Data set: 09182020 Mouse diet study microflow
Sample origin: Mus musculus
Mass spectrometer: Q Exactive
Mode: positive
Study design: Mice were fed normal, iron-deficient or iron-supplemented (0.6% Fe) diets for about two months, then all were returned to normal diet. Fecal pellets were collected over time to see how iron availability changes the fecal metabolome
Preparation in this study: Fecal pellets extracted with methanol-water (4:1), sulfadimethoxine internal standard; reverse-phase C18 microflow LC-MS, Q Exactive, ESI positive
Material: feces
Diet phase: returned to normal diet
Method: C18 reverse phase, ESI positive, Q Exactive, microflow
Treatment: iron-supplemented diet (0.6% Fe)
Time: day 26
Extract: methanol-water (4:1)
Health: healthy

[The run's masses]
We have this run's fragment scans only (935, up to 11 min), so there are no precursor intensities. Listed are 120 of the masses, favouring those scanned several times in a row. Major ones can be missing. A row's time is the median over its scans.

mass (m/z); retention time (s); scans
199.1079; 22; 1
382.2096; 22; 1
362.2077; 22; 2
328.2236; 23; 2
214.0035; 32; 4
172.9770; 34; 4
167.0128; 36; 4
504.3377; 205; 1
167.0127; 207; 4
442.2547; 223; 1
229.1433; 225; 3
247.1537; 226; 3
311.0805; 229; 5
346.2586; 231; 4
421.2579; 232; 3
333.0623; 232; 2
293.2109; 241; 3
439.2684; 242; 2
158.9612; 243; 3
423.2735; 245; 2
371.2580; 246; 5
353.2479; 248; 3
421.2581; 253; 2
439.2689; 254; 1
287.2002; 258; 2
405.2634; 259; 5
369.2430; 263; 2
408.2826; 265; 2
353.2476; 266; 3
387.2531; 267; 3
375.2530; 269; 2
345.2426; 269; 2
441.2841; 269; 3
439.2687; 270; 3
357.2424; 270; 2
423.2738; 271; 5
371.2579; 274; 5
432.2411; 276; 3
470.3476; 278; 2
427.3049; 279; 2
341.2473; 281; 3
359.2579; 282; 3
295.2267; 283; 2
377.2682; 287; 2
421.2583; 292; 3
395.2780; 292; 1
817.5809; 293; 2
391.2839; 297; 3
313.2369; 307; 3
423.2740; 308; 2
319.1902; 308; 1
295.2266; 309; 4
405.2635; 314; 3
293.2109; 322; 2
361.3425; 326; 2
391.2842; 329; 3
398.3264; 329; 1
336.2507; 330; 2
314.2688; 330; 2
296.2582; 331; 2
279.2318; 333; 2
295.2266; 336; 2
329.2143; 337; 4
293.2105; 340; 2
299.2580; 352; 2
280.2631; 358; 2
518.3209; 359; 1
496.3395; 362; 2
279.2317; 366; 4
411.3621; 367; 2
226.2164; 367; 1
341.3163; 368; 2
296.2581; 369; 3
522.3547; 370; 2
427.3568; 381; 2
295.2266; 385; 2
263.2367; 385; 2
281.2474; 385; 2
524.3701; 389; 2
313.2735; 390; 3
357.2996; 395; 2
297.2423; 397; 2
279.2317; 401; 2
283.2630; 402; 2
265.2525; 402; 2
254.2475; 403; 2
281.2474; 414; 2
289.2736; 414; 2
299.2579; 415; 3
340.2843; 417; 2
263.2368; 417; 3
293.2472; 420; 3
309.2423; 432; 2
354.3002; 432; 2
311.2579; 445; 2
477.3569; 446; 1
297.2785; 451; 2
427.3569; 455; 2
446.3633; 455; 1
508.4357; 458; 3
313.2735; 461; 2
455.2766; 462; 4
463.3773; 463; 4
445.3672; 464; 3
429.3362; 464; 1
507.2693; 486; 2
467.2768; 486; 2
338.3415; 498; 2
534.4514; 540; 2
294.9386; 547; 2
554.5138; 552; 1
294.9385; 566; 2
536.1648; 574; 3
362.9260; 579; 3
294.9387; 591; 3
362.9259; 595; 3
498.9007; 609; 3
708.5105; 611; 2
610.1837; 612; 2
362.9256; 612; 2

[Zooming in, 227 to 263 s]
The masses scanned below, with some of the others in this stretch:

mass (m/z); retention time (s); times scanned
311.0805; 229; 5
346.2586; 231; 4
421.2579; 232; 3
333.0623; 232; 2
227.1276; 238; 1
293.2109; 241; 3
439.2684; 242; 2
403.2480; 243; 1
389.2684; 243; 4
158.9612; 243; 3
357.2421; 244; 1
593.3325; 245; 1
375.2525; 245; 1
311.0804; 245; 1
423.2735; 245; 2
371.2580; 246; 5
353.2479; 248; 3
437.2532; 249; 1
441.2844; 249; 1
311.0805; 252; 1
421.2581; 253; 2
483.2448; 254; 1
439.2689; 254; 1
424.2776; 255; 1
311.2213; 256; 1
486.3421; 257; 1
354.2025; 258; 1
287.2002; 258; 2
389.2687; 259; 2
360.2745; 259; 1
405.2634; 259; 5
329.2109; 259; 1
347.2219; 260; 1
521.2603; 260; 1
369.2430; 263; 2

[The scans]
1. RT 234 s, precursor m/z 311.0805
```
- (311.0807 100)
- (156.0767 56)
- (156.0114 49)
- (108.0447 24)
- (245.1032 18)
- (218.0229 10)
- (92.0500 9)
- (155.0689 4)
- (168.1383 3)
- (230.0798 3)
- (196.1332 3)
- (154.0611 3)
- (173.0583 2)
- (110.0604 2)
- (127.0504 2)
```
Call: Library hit: Sulfadimethoxine; C12H14N4O4S; [M+H]+; COc1cc(NS(=O)(=O)c2ccc(N)cc2)nc(OC)n1. Belongs to Benzene and substituted derivatives.

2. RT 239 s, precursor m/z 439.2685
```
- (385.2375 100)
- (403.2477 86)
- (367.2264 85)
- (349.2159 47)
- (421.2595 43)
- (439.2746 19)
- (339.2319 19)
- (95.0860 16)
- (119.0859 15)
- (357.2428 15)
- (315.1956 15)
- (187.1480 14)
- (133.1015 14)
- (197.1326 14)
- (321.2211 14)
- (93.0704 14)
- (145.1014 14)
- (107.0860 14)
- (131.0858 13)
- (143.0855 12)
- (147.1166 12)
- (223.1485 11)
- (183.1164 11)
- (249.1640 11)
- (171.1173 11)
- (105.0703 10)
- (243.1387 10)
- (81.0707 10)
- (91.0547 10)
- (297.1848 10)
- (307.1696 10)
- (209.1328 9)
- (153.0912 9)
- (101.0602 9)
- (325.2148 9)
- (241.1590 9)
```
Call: C24H39O7+; most likely C24H38O7 as [M+H]+. No structure assigned. Class: Steroids and steroid derivatives.

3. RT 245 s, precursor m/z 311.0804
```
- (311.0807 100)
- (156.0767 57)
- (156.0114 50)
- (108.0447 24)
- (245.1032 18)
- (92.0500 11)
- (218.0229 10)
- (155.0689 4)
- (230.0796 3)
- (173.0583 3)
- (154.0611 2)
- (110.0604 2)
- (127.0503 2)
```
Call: Neutral formula C12H14N4O4S ([M+H]+); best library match Sulfadimethoxine, SMILES COc1cc(NS(=O)(=O)c2ccc(N)cc2)nc(OC)n1. Class: Benzene and substituted derivatives.

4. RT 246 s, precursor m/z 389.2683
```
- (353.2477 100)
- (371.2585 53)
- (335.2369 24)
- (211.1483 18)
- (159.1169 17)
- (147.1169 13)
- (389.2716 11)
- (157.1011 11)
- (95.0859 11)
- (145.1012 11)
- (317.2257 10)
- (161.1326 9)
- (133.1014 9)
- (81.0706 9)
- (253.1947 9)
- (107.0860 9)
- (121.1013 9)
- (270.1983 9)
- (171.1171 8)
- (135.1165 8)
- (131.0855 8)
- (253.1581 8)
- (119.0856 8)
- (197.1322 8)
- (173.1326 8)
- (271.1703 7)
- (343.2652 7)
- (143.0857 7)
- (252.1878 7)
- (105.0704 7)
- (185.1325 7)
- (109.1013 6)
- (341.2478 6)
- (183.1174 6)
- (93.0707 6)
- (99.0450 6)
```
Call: Composition C24H37O4+; not identified further. Class: Steroids and steroid derivatives.

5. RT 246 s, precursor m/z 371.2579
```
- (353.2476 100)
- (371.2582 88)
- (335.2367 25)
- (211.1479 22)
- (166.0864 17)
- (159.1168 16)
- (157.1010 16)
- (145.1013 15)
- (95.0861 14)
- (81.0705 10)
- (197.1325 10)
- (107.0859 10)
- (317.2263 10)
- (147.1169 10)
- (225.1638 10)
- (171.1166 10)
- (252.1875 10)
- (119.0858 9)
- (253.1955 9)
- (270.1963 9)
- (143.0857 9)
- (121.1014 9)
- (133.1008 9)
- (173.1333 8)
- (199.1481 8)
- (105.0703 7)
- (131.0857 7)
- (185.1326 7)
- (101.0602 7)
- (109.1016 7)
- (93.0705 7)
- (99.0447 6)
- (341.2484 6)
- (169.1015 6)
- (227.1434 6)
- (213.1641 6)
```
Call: Composition C24H35O3+; not identified further.

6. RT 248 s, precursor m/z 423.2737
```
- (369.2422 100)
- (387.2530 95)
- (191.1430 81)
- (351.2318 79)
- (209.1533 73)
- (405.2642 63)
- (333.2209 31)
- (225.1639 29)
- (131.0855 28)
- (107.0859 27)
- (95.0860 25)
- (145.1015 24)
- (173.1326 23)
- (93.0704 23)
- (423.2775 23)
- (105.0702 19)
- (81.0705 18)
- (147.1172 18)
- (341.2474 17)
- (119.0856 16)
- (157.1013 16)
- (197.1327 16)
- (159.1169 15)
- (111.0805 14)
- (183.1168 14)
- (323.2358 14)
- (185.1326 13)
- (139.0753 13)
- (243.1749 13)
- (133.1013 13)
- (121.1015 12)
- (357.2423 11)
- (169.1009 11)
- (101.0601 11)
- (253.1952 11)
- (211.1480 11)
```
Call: C24H39O6+; most likely C24H38O6 as [M+H]+. No structure assigned.
Ranked candidates for C24H38O6 [M+H]+: CC(CCC(=O)O)C1CCC2C3C(O)CC4CC(O)CCC4(C)C3C(=O)C(O)C12C, p=15%; CC(CCC(=O)O)C1CCC2C3C(=O)C(O)C4CC(O)CCC4(C)C3CC(O)C12C, p=5%; something else, p=80%

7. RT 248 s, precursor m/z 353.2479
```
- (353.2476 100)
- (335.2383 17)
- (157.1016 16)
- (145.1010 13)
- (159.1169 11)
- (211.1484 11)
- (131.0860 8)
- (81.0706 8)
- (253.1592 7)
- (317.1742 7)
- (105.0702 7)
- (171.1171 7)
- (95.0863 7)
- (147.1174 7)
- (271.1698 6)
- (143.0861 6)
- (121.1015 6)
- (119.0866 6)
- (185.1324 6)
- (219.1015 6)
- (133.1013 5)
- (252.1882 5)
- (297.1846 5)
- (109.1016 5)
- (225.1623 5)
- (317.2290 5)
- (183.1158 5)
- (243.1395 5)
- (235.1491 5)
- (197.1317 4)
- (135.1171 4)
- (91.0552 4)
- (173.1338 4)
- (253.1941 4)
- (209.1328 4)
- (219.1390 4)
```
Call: Tentative composition C24H33O2+. Possibly formed in the source.

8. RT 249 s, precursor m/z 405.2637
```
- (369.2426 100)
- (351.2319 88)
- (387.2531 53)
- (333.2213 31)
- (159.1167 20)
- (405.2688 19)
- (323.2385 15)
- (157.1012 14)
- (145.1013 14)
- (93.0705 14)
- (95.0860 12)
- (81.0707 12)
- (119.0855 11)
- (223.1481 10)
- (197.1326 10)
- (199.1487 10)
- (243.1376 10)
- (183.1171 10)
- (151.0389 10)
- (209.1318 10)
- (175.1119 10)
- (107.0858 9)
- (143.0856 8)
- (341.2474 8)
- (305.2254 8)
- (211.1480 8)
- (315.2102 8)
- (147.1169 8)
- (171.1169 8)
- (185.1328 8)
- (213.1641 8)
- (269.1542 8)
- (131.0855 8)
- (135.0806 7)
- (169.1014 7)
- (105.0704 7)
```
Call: Composition C24H37O5+; not identified further. Class: Steroids and steroid derivatives.

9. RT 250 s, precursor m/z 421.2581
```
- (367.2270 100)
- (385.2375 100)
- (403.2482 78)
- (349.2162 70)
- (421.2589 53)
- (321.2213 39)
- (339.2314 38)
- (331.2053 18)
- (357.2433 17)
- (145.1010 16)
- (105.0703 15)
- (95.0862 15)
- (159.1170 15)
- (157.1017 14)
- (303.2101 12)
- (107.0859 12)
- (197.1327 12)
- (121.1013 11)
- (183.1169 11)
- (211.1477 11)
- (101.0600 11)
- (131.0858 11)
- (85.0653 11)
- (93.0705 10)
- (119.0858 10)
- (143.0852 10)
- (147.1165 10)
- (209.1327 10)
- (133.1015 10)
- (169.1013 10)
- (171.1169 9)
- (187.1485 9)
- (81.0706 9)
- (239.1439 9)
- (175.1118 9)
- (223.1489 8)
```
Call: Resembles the [M+H]+ spectrum of 3a-7,12-diketo-cholanic-acid (CC(CCC(=O)O)C1CCC2C3C(=O)CC4CC(O)CCC4(C)C3CC(=O)C12C, m/z 405.2636); the precursor differs by +O. Ion C24H37O6+, neutral C24H36O6. Suggests an extra oxygen (hydroxylated or oxidized form). The scaffold is a hypothesis.

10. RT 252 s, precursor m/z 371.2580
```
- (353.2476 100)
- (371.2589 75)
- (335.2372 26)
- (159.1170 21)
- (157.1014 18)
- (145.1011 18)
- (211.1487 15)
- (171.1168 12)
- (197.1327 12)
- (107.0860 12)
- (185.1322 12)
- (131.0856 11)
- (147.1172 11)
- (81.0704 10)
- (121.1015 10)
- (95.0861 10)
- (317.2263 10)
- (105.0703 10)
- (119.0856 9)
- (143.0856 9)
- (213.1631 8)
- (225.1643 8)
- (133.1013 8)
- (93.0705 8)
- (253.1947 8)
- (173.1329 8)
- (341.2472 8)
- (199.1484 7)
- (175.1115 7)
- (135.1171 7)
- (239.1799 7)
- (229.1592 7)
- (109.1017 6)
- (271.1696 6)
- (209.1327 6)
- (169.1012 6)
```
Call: Composition C24H35O3+; not identified further. Class: Steroids and steroid derivatives.

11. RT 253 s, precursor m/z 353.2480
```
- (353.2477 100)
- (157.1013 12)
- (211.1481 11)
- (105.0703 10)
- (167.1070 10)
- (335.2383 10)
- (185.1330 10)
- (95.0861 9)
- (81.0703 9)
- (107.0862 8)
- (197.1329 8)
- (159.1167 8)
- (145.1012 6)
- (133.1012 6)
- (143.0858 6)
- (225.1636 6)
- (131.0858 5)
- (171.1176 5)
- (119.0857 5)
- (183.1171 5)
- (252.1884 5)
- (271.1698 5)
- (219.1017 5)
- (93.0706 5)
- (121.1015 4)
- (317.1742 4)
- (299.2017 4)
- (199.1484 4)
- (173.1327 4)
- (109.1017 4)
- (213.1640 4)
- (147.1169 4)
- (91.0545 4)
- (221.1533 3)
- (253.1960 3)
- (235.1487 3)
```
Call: Tentative composition C24H33O2+. Possibly formed in the source.

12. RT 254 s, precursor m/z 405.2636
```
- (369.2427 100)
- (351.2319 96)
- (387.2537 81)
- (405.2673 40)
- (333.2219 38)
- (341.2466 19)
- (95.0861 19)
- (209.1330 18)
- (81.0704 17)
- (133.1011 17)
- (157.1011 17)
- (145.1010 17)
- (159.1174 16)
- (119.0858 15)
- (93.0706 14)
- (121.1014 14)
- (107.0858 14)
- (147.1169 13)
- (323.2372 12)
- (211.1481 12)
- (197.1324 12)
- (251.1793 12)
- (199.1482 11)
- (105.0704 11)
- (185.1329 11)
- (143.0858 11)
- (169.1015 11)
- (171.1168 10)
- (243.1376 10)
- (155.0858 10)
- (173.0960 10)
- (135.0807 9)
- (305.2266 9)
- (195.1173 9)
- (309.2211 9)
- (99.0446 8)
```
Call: Composition C24H37O5+; not identified further. Class: Steroids and steroid derivatives.

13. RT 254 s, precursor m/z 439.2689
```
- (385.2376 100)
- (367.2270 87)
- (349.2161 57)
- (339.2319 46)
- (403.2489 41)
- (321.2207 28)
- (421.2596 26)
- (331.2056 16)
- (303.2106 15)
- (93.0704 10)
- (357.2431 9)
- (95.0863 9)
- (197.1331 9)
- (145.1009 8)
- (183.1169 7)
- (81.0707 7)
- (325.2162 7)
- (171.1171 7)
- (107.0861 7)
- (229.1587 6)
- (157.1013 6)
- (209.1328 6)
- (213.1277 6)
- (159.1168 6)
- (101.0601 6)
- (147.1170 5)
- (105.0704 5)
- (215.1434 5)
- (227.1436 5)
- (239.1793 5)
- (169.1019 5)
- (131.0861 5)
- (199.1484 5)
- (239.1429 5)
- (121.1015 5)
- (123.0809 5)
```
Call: C24H39O7+; most likely C24H38O7 as [M+H]+. No structure assigned. Class: Steroids and steroid derivatives.

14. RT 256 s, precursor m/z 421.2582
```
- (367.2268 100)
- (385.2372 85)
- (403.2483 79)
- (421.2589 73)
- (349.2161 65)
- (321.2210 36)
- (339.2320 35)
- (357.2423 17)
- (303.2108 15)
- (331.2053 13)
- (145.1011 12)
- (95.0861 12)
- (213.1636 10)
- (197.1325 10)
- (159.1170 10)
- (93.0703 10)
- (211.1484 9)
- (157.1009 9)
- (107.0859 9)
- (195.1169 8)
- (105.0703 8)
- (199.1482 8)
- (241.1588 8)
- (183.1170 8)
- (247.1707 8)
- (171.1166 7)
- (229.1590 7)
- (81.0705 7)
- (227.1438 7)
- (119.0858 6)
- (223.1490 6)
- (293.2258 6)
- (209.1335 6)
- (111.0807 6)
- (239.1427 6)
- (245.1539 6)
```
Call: Elutes with scan 13, and the two masses fit one molecule, C24H38O7, as [M+H]+ there and [M+H-H2O]+ here. That would make the ion C24H37O6+.

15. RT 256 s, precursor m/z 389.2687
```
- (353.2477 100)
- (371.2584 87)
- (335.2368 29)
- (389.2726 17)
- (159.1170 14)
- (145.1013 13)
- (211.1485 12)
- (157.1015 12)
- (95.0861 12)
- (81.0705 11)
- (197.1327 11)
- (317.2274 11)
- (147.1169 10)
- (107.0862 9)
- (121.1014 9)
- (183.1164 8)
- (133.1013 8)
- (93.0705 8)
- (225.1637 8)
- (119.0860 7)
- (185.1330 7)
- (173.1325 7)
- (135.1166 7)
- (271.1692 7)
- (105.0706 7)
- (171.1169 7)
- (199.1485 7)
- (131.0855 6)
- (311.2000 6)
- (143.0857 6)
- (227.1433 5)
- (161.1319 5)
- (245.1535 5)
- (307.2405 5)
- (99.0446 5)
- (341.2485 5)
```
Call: Composition C24H37O4+; not identified further.

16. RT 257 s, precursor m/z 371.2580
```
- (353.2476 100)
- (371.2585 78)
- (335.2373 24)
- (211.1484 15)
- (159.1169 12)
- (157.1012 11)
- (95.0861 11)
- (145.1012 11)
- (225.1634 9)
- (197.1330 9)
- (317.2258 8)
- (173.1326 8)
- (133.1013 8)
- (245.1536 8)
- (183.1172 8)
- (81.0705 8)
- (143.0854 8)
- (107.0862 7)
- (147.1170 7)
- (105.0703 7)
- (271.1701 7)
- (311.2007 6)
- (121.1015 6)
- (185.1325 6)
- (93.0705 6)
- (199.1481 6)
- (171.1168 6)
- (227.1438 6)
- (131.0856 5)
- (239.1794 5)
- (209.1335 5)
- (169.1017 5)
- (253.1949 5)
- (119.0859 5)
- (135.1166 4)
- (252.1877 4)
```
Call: Composition C24H35O3+; not identified further. Class: Steroids and steroid derivatives.

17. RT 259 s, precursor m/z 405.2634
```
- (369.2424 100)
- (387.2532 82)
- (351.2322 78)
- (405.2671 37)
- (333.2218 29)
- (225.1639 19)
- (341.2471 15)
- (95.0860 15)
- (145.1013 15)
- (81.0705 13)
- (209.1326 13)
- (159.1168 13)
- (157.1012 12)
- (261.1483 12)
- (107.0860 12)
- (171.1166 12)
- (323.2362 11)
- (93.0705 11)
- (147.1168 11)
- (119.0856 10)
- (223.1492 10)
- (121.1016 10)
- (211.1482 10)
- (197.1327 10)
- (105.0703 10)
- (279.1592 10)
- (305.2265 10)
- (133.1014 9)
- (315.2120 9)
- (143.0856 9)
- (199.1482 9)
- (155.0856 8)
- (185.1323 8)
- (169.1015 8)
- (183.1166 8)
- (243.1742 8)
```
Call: Composition C24H37O5+; not identified further. Class: Steroids and steroid derivatives.

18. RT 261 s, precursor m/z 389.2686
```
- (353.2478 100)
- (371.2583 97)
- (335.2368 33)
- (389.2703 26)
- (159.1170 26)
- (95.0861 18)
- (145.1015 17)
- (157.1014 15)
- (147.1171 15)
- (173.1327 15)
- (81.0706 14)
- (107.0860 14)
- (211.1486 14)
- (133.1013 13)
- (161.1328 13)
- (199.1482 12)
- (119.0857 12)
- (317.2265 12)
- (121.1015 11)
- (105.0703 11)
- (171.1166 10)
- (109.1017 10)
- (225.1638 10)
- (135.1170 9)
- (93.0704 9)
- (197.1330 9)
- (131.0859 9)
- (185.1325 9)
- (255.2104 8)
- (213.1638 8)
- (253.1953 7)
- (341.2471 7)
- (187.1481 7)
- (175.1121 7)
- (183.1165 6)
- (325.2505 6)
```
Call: Composition C24H37O4+; not identified further. Class: Steroids and steroid derivatives.

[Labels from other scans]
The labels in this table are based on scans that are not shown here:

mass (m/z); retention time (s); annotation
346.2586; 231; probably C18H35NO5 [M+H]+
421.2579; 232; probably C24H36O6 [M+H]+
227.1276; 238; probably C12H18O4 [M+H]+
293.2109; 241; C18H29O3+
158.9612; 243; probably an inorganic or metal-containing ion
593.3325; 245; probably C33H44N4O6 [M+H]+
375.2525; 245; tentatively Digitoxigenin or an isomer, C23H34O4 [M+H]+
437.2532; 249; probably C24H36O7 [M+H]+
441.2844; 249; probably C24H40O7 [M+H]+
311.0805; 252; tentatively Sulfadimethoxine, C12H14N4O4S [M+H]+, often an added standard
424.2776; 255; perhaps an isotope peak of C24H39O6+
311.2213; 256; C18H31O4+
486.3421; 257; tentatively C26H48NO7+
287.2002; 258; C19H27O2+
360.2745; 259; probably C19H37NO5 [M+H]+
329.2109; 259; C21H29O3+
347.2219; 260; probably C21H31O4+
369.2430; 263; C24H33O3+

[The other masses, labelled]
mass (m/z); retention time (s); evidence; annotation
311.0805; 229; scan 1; putatively Sulfadimethoxine, C12H14N4O4S [M+H]+, often an added standard
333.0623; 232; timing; probably [M+Na]+ of the molecule that gives 311.0805 (putatively Sulfadimethoxine), often an added standard
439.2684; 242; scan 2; probably C24H38O7 [M+H]+
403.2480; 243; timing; probably [M+H-2H2O]+ of the molecule that gives 439.2684 (C24H38O7)
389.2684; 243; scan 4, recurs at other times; C24H37O4+ (perhaps background, or a peak's tail)
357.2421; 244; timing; probably [M+H-H2O]+ of the molecule that gives 375.2525 (tentatively Digitoxigenin or an isomer)
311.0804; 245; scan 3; putatively Sulfadimethoxine, C12H14N4O4S [M+H]+, often an added standard
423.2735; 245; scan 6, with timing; probably [M+H-H2O]+ of the molecule that gives 441.2844 (C24H40O7)
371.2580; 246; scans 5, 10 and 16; C24H35O3+
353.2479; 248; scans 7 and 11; tentatively C24H33O2+
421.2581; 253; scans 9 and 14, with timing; probably [M+H-H2O]+ of the molecule that gives 439.2689 (C24H38O7)
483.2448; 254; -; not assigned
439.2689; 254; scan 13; probably C24H38O7 [M+H]+
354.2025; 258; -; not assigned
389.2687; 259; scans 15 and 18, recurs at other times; C24H37O4+ (perhaps background, or a peak's tail)
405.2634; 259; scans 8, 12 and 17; C24H37O5+
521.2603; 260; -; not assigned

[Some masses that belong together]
- At 229 s, 2 masses probably come from one molecule, putatively Sulfadimethoxine (C12H14N4O4S), often an added standard: 311.0805 [M+H]+ and 333.0623 [M+Na]+.
- At 242 s, 2 masses probably come from one molecule, C24H38O7: 439.2684 [M+H]+ and 403.2480 [M+H-2H2O]+.
- At 245 s, 2 masses probably come from one molecule, tentatively Digitoxigenin or an isomer (C23H34O4): 375.2525 [M+H]+ and 357.2421 [M+H-H2O]+.
- At 249 s, 2 masses probably come from one molecule, C24H40O7: 441.2844 [M+H]+ and 423.2735 [M+H-H2O]+.
- At 254 s, 2 masses probably come from one molecule, C24H38O7: 439.2689 [M+H]+ and 421.2581 [M+H-H2O]+.